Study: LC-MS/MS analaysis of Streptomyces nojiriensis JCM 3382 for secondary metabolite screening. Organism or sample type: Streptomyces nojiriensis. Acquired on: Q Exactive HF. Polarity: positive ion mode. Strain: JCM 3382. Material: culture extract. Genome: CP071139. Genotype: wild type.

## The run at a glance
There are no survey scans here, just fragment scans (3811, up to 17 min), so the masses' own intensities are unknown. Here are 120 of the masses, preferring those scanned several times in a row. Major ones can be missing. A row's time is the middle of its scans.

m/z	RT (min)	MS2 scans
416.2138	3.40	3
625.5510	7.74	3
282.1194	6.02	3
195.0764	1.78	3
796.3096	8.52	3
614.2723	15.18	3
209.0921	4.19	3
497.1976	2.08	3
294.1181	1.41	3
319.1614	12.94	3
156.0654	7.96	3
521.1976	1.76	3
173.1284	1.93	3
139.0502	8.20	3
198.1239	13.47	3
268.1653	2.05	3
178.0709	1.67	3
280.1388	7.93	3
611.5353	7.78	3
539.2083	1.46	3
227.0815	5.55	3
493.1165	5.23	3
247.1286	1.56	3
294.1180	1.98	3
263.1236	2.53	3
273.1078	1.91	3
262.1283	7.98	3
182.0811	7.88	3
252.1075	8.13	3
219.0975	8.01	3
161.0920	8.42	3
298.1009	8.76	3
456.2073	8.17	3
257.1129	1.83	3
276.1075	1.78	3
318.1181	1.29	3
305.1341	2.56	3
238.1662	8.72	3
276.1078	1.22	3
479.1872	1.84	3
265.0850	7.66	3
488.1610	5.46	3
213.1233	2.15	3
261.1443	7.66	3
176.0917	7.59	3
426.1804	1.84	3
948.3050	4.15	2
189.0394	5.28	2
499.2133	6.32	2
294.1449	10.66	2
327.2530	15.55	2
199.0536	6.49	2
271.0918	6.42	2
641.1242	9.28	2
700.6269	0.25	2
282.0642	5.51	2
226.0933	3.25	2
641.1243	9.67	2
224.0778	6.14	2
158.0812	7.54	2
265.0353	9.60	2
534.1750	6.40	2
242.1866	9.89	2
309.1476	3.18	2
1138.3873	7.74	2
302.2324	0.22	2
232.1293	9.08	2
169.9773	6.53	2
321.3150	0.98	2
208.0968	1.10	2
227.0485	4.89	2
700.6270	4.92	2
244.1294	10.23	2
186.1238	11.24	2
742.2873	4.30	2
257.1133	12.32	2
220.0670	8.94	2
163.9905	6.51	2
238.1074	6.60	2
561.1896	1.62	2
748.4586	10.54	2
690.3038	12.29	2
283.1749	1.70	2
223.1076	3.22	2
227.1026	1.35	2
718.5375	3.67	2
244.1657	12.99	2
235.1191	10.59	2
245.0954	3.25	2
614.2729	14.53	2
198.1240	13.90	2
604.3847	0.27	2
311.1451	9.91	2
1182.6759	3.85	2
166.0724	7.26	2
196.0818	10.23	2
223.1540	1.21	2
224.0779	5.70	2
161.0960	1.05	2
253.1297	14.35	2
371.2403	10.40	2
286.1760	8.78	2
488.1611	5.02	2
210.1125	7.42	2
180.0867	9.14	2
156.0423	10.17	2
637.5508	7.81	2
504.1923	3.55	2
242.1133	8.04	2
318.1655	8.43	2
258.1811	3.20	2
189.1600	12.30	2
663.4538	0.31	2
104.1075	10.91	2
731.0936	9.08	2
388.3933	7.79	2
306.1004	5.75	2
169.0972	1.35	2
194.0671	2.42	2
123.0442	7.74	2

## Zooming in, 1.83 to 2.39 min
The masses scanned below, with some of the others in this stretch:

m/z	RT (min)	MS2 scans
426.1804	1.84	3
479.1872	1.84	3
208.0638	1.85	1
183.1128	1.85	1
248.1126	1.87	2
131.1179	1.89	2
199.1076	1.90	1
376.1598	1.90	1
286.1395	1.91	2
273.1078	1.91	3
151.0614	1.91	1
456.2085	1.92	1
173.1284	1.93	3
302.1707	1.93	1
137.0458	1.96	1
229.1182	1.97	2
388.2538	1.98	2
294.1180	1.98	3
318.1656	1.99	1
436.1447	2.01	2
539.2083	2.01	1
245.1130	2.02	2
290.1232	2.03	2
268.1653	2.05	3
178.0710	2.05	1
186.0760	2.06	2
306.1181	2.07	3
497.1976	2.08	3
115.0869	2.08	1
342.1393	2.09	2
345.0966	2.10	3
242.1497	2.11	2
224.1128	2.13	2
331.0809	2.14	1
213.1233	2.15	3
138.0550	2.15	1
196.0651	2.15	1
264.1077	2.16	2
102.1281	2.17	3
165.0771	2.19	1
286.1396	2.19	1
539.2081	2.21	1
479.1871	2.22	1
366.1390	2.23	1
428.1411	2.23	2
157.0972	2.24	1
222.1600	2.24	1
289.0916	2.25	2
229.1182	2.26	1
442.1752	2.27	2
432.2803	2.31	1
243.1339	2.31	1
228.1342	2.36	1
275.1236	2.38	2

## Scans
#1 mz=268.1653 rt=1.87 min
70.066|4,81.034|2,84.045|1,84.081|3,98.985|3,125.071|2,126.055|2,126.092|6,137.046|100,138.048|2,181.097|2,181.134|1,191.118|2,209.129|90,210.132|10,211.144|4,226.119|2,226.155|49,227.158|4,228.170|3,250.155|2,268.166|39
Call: C13H22N3O3+; most likely C13H21N3O3 as [M+H]+. No structure assigned.
Peak formulas, by exact mass: 126.092 C7H12NO+; 209.129 C11H17N2O2+ (C2H5NO lost); 211.144 C11H19N2O2+ (C2H3NO lost); 226.155 C11H20N3O2+ (C2H2O lost); 268.166 precursor

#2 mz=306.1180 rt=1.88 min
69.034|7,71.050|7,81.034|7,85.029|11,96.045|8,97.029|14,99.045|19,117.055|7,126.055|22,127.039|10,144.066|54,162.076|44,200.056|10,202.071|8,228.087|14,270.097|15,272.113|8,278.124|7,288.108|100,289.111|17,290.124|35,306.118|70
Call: Composition C12H20NO8+; not identified further.
Peak formulas, by exact mass: 69.034 C4H5O+; 71.050 C4H7O+; 81.034 C5H5O+; 85.029 C4H5O2+; 96.045 C5H6NO+; 97.029 C5H5O2+; 99.045 C5H7O2+; 117.055 C5H9O3+; 126.055 C6H8NO2+; 127.039 C6H7O3+; 144.066 C6H10NO3+; 162.076 C6H12NO4+; 200.056 C8H10NO5+; 202.071 C8H12NO5+; 228.087 C10H14NO5+ (C2H6O3 lost); 270.097 C12H16NO6+ (2 H2O lost); 278.124 C11H20NO7+ (CO lost); 288.108 C12H18NO7+ (H2O lost); 306.118 precursor

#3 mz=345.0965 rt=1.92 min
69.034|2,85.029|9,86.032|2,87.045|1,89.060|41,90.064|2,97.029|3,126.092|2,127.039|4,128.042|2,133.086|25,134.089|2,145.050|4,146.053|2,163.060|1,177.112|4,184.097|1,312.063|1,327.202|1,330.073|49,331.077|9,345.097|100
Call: Fragments with one fitting formula: 145.050 C6H9O4+, 133.086 C6H13O3+, 127.039 C6H7O3+, 97.029 C5H5O2+, 89.060 C4H9O2+, 85.029 C4H5O2+. Possible markers: 133.086 (polyethylene glycol unit), 89.060 (polyethylene glycol unit). No formula scored well. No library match.

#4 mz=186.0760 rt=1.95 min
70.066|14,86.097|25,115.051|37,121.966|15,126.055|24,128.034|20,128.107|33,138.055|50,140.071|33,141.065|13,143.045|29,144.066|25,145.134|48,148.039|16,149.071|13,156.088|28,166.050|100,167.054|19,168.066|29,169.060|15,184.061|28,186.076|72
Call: Composition C8H12NO4+; not identified further.

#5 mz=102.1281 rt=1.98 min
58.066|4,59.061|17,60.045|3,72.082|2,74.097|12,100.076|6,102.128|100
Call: C6H16N+; most likely C6H15N as [M+H]+. No structure assigned.

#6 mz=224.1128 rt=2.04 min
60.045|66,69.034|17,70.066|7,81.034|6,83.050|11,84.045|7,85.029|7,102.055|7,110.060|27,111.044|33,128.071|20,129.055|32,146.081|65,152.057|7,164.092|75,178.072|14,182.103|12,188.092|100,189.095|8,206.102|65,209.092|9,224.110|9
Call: C8H18NO6+; most likely C8H17NO6 as [M+H]+. No structure assigned. Likely class: Organooxygen compounds.
Peak formulas, by exact mass: 60.045 C2H6NO+; 69.034 C4H5O+; 70.066 C4H8N+; 81.034 C5H5O+; 83.050 C5H7O+; 84.045 C4H6NO+; 85.029 C4H5O2+; 102.055 C4H8NO2+; 110.060 C6H8NO+; 111.044 C6H7O2+; 128.071 C6H10NO2+; 129.055 C6H9O3+; 146.081 C6H12NO3+ (C2H6O3 lost); 152.057 C4H10NO5+ (C4H8O lost); 164.092 C6H14NO4+ (C2H4O2 lost); 178.072 C6H12NO5+ (C2H6O lost); 182.103 C6H16NO5+ (C2H2O lost); 188.092 C8H14NO4+ (2 H2O lost); 206.102 C8H16NO5+ (H2O lost)
Possible structures for C8H17NO6 [M+H]+ (probability): N-(1,3,4,5,6-pentahydroxyhexan-2-yl)acetamide, CC(=O)NC(CO)C(O)C(O)C(O)CO 0.45; N-[(2S,3R,4R,5R)-2,3,4,5,6-pentahydroxyhexyl]acetamide, CC(=O)NCC(O)C(O)C(O)C(O)CO 0.10; CC(=O)NC(CO)C(O)C(CO)OCO 0.04; none of these 0.41

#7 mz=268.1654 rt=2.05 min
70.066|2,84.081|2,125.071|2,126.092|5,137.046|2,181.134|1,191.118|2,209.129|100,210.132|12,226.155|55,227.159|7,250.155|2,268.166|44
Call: C13H22N3O3+; most likely C13H21N3O3 as [M+H]+. No structure assigned.
Peak formulas, by exact mass: 126.092 C7H12NO+; 209.129 C11H17N2O2+ (C2H5NO lost); 226.155 C11H20N3O2+ (C2H2O lost); 268.166 precursor
Possible structures for C13H21N3O3 [M+H]+ (probability): CC(=O)NCCCCC1NC(=O)C2CCCN2C1=O (in silico) 0.21; none of these 0.79

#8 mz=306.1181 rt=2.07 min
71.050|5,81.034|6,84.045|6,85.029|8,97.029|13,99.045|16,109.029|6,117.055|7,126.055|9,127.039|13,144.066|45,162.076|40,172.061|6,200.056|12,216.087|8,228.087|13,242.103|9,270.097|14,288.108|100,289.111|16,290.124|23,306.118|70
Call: Composition C12H20NO8+; not identified further.
Peak formulas, by exact mass: 71.050 C4H7O+; 81.034 C5H5O+; 84.045 C4H6NO+; 85.029 C4H5O2+; 97.029 C5H5O2+; 99.045 C5H7O2+; 109.029 C6H5O2+; 117.055 C5H9O3+; 126.055 C6H8NO2+; 127.039 C6H7O3+; 144.066 C6H10NO3+; 162.076 C6H12NO4+; 172.061 C7H10NO4+; 200.056 C8H10NO5+; 216.087 C9H14NO5+ (C3H6O3 lost); 228.087 C10H14NO5+ (C2H6O3 lost); 242.103 C11H16NO5+ (CH2O2 + H2O lost); 270.097 C12H16NO6+ (2 H2O lost); 288.108 C12H18NO7+ (H2O lost); 306.118 precursor

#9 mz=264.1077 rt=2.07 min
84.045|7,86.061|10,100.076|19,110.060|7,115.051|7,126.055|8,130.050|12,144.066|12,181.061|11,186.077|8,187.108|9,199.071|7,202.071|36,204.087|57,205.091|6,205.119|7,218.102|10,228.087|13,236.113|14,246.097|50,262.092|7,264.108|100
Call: Composition C10H18NO7+; not identified further.
Peak formulas, by exact mass: 84.045 C4H6NO+; 86.061 C4H8NO+; 100.076 C5H10NO+; 110.060 C6H8NO+; 126.055 C6H8NO2+; 130.050 C5H8NO3+; 144.066 C6H10NO3+; 186.077 C8H12NO4+ (C2H6O3 lost); 202.071 C8H12NO5+ (C2H6O2 lost); 204.087 C8H14NO5+ (C2H4O2 lost); 218.102 C9H16NO5+ (CH2O2 lost); 228.087 C10H14NO5+ (2 H2O lost); 236.113 C9H18NO6+ (CO lost); 246.097 C10H16NO6+ (H2O lost); 264.108 precursor

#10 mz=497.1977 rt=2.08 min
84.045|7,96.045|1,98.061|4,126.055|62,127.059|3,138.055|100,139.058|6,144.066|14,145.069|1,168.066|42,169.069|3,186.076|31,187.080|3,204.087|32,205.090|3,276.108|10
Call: (NAG)(NAM)-None, C19H32N2O13, [M+H]+, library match (level 2). SMILES CC(=O)NC1C(OC2C(CO)OC(O)C(NC(C)=O)C2OC(C)C(=O)O)OC(CO)C(O)C1O.
Peak formulas, by exact mass: 84.045 C4H6NO+; 98.061 C5H8NO+; 126.055 C6H8NO2+; 138.055 C7H8NO2+; 144.066 C6H10NO3+; 168.066 C8H10NO3+; 186.076 C8H12NO4+; 204.087 C8H14NO5+ HexNAc oxonium; 276.108 C11H18NO7+ (piece *C1C(CO)OC(O)C(NC(C)=O)C1OC(C)C(=O)O)

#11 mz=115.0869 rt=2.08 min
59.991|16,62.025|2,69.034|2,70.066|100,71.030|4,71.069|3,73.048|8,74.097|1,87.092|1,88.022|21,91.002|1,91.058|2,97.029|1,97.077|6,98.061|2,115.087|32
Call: C5H11N2O+; most likely C5H10N2O as [M+H]+. No structure assigned.
Peak formulas, by exact mass: 70.066 C4H8N+ (CH3NO lost); 97.077 C5H9N2+ (H2O lost); 115.087 precursor

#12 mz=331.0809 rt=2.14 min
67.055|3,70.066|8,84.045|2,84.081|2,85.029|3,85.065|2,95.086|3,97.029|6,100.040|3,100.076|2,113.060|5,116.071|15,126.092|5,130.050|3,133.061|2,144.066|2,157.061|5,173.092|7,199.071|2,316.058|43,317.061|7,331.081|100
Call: Fragments with one fitting formula: 173.092 C7H13N2O3+, 157.061 C6H9N2O3+, 144.066 C6H10NO3+, 130.050 C5H8NO3+, 126.092 C7H12NO+, 116.071 C5H10NO2+, 113.060 C6H9O2+, 100.076 C5H10NO+, 100.040 C4H6NO2+, 97.029 C5H5O2+, 95.086 C7H11+, 85.029 C4H5O2+, 84.081 C5H10N+, 84.045 C4H6NO+. No formula scored well. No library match.

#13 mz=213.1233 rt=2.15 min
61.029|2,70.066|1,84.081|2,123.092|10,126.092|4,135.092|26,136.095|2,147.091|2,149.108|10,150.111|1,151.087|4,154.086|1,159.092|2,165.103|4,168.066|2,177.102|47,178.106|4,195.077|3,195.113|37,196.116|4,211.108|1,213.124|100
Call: C10H17N2O3+; most likely C10H16N2O3 as [M+H]+. No structure assigned.
Peak formulas, by exact mass: 61.029 C2H5O2+; 123.092 C7H11N2+ (C3H6O3 lost); 126.092 C7H12NO+ (C3H5NO2 lost); 135.092 C8H11N2+ (C2H6O3 lost); 147.091 C9H11N2+; 149.108 C9H13N2+ (CH2O2 + H2O lost); 151.087 C8H11N2O+ (C2H6O2 lost); 165.103 C9H13N2O+ (CH4O2 lost); 177.102 C10H13N2O+ (2 H2O lost); 195.113 C10H15N2O2+ (H2O lost); 213.124 precursor
Possible structures for C10H16N2O3 [M+H]+ (probability): Cc1cnc(C)c(CC(O)C(O)CO)n1 (in silico) 0.08; 4-(5,6-dimethylpyrazin-2-yl)butane-1,2,3-triol, Cc1ncc(CC(O)C(O)CO)nc1C 0.07; Cc1cnc(CC(O)C(O)CO)c(C)n1 (in silico) 0.04; none of these 0.81

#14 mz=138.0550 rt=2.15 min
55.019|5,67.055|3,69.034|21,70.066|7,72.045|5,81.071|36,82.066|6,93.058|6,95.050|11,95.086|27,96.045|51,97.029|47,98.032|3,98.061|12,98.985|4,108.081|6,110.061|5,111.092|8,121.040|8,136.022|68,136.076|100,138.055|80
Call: Ion formula probably C7H8NO2+.

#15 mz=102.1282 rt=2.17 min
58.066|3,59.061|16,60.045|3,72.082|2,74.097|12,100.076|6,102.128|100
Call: C6H16N+; most likely C6H15N as [M+H]+. No structure assigned.

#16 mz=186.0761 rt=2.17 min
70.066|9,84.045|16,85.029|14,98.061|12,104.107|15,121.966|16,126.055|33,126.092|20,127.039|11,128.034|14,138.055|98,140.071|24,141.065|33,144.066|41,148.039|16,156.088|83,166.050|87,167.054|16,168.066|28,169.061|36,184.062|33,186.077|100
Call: Composition C8H12NO4+; not identified further.

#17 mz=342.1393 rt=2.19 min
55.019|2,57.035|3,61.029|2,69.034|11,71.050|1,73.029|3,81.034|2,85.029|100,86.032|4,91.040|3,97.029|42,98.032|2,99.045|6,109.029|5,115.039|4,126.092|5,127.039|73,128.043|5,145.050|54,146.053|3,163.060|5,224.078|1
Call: Composition C12H24NO10+; not identified further.
Peak formulas, by exact mass: 69.034 C4H5O+; 85.029 C4H5O2+; 97.029 C5H5O2+; 99.045 C5H7O2+; 109.029 C6H5O2+; 127.039 C6H7O3+; 145.050 C6H9O4+; 163.060 C6H11O5+

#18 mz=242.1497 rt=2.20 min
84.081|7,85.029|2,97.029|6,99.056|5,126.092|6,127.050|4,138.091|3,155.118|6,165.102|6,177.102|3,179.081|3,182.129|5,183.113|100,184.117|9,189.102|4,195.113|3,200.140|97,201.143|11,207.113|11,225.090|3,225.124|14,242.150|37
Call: Composition C11H20N3O3+; not identified further.
Peak formulas, by exact mass: 84.081 C5H10N+; 97.029 C5H5O2+; 99.056 C4H7N2O+; 126.092 C7H12NO+; 155.118 C8H15N2O+ (C3H5NO2 lost); 165.102 C9H13N2O+ (C2H7NO2 lost); 182.129 C9H16N3O+ (C2H4O2 lost); 183.113 C9H15N2O2+ (C2H5NO lost); 200.140 C9H18N3O2+ (C2H2O lost); 207.113 C11H15N2O2+ (H2O + NH3 lost); 225.124 C11H17N2O3+ (NH3 lost); 242.150 precursor

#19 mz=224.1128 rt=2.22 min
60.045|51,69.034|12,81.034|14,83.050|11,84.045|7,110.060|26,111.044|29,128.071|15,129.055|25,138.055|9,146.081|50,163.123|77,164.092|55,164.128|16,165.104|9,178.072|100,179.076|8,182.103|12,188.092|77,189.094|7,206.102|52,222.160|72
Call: C8H18NO6+; most likely C8H17NO6 as [M+H]+. No structure assigned. Likely class: Organooxygen compounds.
Peak formulas, by exact mass: 60.045 C2H6NO+; 69.034 C4H5O+; 81.034 C5H5O+; 83.050 C5H7O+; 84.045 C4H6NO+; 110.060 C6H8NO+; 111.044 C6H7O2+; 128.071 C6H10NO2+; 129.055 C6H9O3+; 138.055 C7H8NO2+; 146.081 C6H12NO3+ (C2H6O3 lost); 164.092 C6H14NO4+ (C2H4O2 lost); 178.072 C6H12NO5+ (C2H6O lost); 182.103 C6H16NO5+ (C2H2O lost); 188.092 C8H14NO4+ (2 H2O lost); 206.102 C8H16NO5+ (H2O lost)
Possible structures for C8H17NO6 [M+H]+ (probability): N-(1,3,4,5,6-pentahydroxyhexan-2-yl)acetamide, CC(=O)NC(CO)C(O)C(O)C(O)CO 0.44; N-[(2S,3R,4R,5R)-2,3,4,5,6-pentahydroxyhexyl]acetamide, CC(=O)NCC(O)C(O)C(O)C(O)CO 0.15; none of these 0.41

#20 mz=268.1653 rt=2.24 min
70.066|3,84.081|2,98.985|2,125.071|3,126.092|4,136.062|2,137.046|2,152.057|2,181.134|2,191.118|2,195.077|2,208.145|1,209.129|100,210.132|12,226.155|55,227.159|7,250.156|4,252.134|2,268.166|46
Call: C13H22N3O3+; most likely C13H21N3O3 as [M+H]+. No structure assigned. Likely class: Carboxylic acids and derivatives.
Peak formulas, by exact mass: 126.092 C7H12NO+; 209.129 C11H17N2O2+ (C2H5NO lost); 226.155 C11H20N3O2+ (C2H2O lost); 268.166 precursor
Possible structures for C13H21N3O3 [M+H]+ (probability): CC(=O)NCCCCC1NC(=O)C2CCCN2C1=O (in silico) 0.21; none of these 0.79

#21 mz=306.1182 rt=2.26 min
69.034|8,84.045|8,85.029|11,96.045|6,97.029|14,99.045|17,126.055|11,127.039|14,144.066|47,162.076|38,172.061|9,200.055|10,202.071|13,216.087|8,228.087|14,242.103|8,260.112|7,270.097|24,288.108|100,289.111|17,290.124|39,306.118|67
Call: Composition C12H20NO8+; not identified further.
Peak formulas, by exact mass: 69.034 C4H5O+; 84.045 C4H6NO+; 85.029 C4H5O2+; 96.045 C5H6NO+; 97.029 C5H5O2+; 99.045 C5H7O2+; 126.055 C6H8NO2+; 127.039 C6H7O3+; 144.066 C6H10NO3+; 162.076 C6H12NO4+; 172.061 C7H10NO4+; 200.055 C8H10NO5+; 202.071 C8H12NO5+; 216.087 C9H14NO5+ (C3H6O3 lost); 228.087 C10H14NO5+ (C2H6O3 lost); 242.103 C11H16NO5+ (CH2O2 + H2O lost); 288.108 C12H18NO7+ (H2O lost); 306.118 precursor

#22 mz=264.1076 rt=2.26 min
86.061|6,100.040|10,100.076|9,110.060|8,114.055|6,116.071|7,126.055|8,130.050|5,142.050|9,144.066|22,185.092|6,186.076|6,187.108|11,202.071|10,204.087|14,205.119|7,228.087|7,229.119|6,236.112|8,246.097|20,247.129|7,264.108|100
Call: Composition C10H18NO7+; not identified further.
Peak formulas, by exact mass: 86.061 C4H8NO+; 100.040 C4H6NO2+; 100.076 C5H10NO+; 110.060 C6H8NO+; 114.055 C5H8NO2+; 116.071 C5H10NO2+; 126.055 C6H8NO2+; 130.050 C5H8NO3+; 142.050 C6H8NO3+; 144.066 C6H10NO3+; 186.076 C8H12NO4+ (C2H6O3 lost); 202.071 C8H12NO5+ (C2H6O2 lost); 204.087 C8H14NO5+ (C2H4O2 lost); 228.087 C10H14NO5+ (2 H2O lost); 246.097 C10H16NO6+ (H2O lost); 264.108 precursor

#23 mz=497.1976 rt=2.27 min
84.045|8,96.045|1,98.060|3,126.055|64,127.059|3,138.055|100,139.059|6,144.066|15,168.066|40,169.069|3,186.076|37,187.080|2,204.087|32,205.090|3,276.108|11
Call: Neutral formula C19H32N2O13 ([M+H]+); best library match (NAG)(NAM)-None, SMILES CC(=O)NC1C(OC2C(CO)OC(O)C(NC(C)=O)C2OC(C)C(=O)O)OC(CO)C(O)C1O. Compound class: Organic oxygen compounds / Organooxygen compounds.
Peak formulas, by exact mass: 84.045 C4H6NO+; 98.060 C5H8NO+; 126.055 C6H8NO2+; 138.055 C7H8NO2+; 144.066 C6H10NO3+; 168.066 C8H10NO3+; 186.076 C8H12NO4+; 204.087 C8H14NO5+ HexNAc oxonium; 276.108 C11H18NO7+ (piece *C1C(CO)OC(O)C(NC(C)=O)C1OC(C)C(=O)O)

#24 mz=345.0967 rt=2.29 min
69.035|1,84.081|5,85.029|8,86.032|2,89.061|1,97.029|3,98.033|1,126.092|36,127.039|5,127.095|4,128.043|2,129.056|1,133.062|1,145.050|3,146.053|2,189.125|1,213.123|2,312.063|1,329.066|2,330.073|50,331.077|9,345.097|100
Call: Fragments with one fitting formula: 127.039 C6H7O3+, 126.092 C7H12NO+, 97.029 C5H5O2+, 85.029 C4H5O2+, 84.081 C5H10N+. No formula scored well. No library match.

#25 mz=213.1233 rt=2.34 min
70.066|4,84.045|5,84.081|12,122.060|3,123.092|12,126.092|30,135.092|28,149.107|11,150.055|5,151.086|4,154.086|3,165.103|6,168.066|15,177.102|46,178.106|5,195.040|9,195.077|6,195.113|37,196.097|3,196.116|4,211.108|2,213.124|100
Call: Composition C10H17N2O3+; not identified further.
Peak formulas, by exact mass: 70.066 C4H8N+; 84.045 C4H6NO+; 84.081 C5H10N+; 122.060 C7H8NO+ (C3H9NO2 lost); 123.092 C7H11N2+ (C3H6O3 lost); 126.092 C7H12NO+ (C3H5NO2 lost); 135.092 C8H11N2+ (C2H6O3 lost); 149.107 C9H13N2+ (CH2O2 + H2O lost); 150.055 C8H8NO2+; 151.086 C8H11N2O+ (C2H6O2 lost); 154.086 C8H12NO2+ (C2H5NO lost); 165.103 C9H13N2O+ (CH4O2 lost); 168.066 C8H10NO3+ (C2H7N lost); 177.102 C10H13N2O+ (2 H2O lost); 195.113 C10H15N2O2+ (H2O lost); 196.097 C10H14NO3+ (NH3 lost); 213.124 precursor

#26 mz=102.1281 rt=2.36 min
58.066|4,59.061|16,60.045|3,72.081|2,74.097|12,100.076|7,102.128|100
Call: C6H16N+; most likely C6H15N as [M+H]+. No structure assigned.

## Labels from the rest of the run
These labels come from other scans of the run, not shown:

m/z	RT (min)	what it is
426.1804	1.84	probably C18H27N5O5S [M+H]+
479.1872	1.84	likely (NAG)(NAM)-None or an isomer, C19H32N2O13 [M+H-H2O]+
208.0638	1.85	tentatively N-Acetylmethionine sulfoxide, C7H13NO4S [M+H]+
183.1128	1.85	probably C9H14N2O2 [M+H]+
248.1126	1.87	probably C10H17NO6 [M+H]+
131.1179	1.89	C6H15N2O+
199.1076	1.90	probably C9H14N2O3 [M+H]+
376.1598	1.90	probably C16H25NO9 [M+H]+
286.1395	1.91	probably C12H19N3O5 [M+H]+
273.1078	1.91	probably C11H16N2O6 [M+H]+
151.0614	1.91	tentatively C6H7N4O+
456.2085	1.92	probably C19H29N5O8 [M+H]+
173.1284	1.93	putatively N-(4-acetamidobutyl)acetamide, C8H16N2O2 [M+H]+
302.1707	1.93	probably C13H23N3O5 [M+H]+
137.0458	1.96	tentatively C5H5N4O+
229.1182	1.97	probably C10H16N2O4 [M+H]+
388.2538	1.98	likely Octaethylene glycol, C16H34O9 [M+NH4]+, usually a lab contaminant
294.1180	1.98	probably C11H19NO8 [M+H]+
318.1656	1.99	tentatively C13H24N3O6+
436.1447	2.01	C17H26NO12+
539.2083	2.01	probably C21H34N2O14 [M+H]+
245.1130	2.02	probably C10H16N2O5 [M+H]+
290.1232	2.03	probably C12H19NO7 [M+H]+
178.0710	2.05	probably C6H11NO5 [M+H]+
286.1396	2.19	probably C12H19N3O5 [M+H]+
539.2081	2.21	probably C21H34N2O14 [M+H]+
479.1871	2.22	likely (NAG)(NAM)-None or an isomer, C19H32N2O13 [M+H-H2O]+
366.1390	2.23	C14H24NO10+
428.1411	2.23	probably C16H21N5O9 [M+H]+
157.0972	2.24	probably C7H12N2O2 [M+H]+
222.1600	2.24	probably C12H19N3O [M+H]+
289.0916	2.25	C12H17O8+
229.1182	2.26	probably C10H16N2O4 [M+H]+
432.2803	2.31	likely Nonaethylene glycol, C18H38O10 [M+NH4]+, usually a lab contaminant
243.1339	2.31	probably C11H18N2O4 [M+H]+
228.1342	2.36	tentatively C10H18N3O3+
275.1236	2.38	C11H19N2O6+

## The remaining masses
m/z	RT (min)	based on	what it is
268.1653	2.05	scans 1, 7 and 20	probably C13H21N3O3 [M+H]+
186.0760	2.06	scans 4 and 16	probably C8H12NO4+
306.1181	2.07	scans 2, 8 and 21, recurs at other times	C12H20NO8+ (perhaps background, or a peak's tail)
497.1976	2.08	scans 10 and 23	putatively (NAG)(NAM)-None, C19H32N2O13 [M+H]+
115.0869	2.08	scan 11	probably C5H10N2O [M+H]+
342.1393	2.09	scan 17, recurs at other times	C12H24NO10+ (perhaps background, or a peak's tail)
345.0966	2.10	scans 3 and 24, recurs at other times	no label (perhaps background, or a peak's tail)
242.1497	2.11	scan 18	C11H20N3O3+
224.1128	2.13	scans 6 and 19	probably C8H17NO6 [M+H]+
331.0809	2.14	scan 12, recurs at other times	no label (perhaps background, or a peak's tail)
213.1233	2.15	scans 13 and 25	probably C10H16N2O3 [M+H]+
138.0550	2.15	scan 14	tentatively C7H8NO2+
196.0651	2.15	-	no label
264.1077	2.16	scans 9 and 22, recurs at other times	C10H18NO7+ (perhaps background, or a peak's tail)
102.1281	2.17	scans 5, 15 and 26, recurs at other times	probably C6H15N [M+H]+ (perhaps background, or a peak's tail)
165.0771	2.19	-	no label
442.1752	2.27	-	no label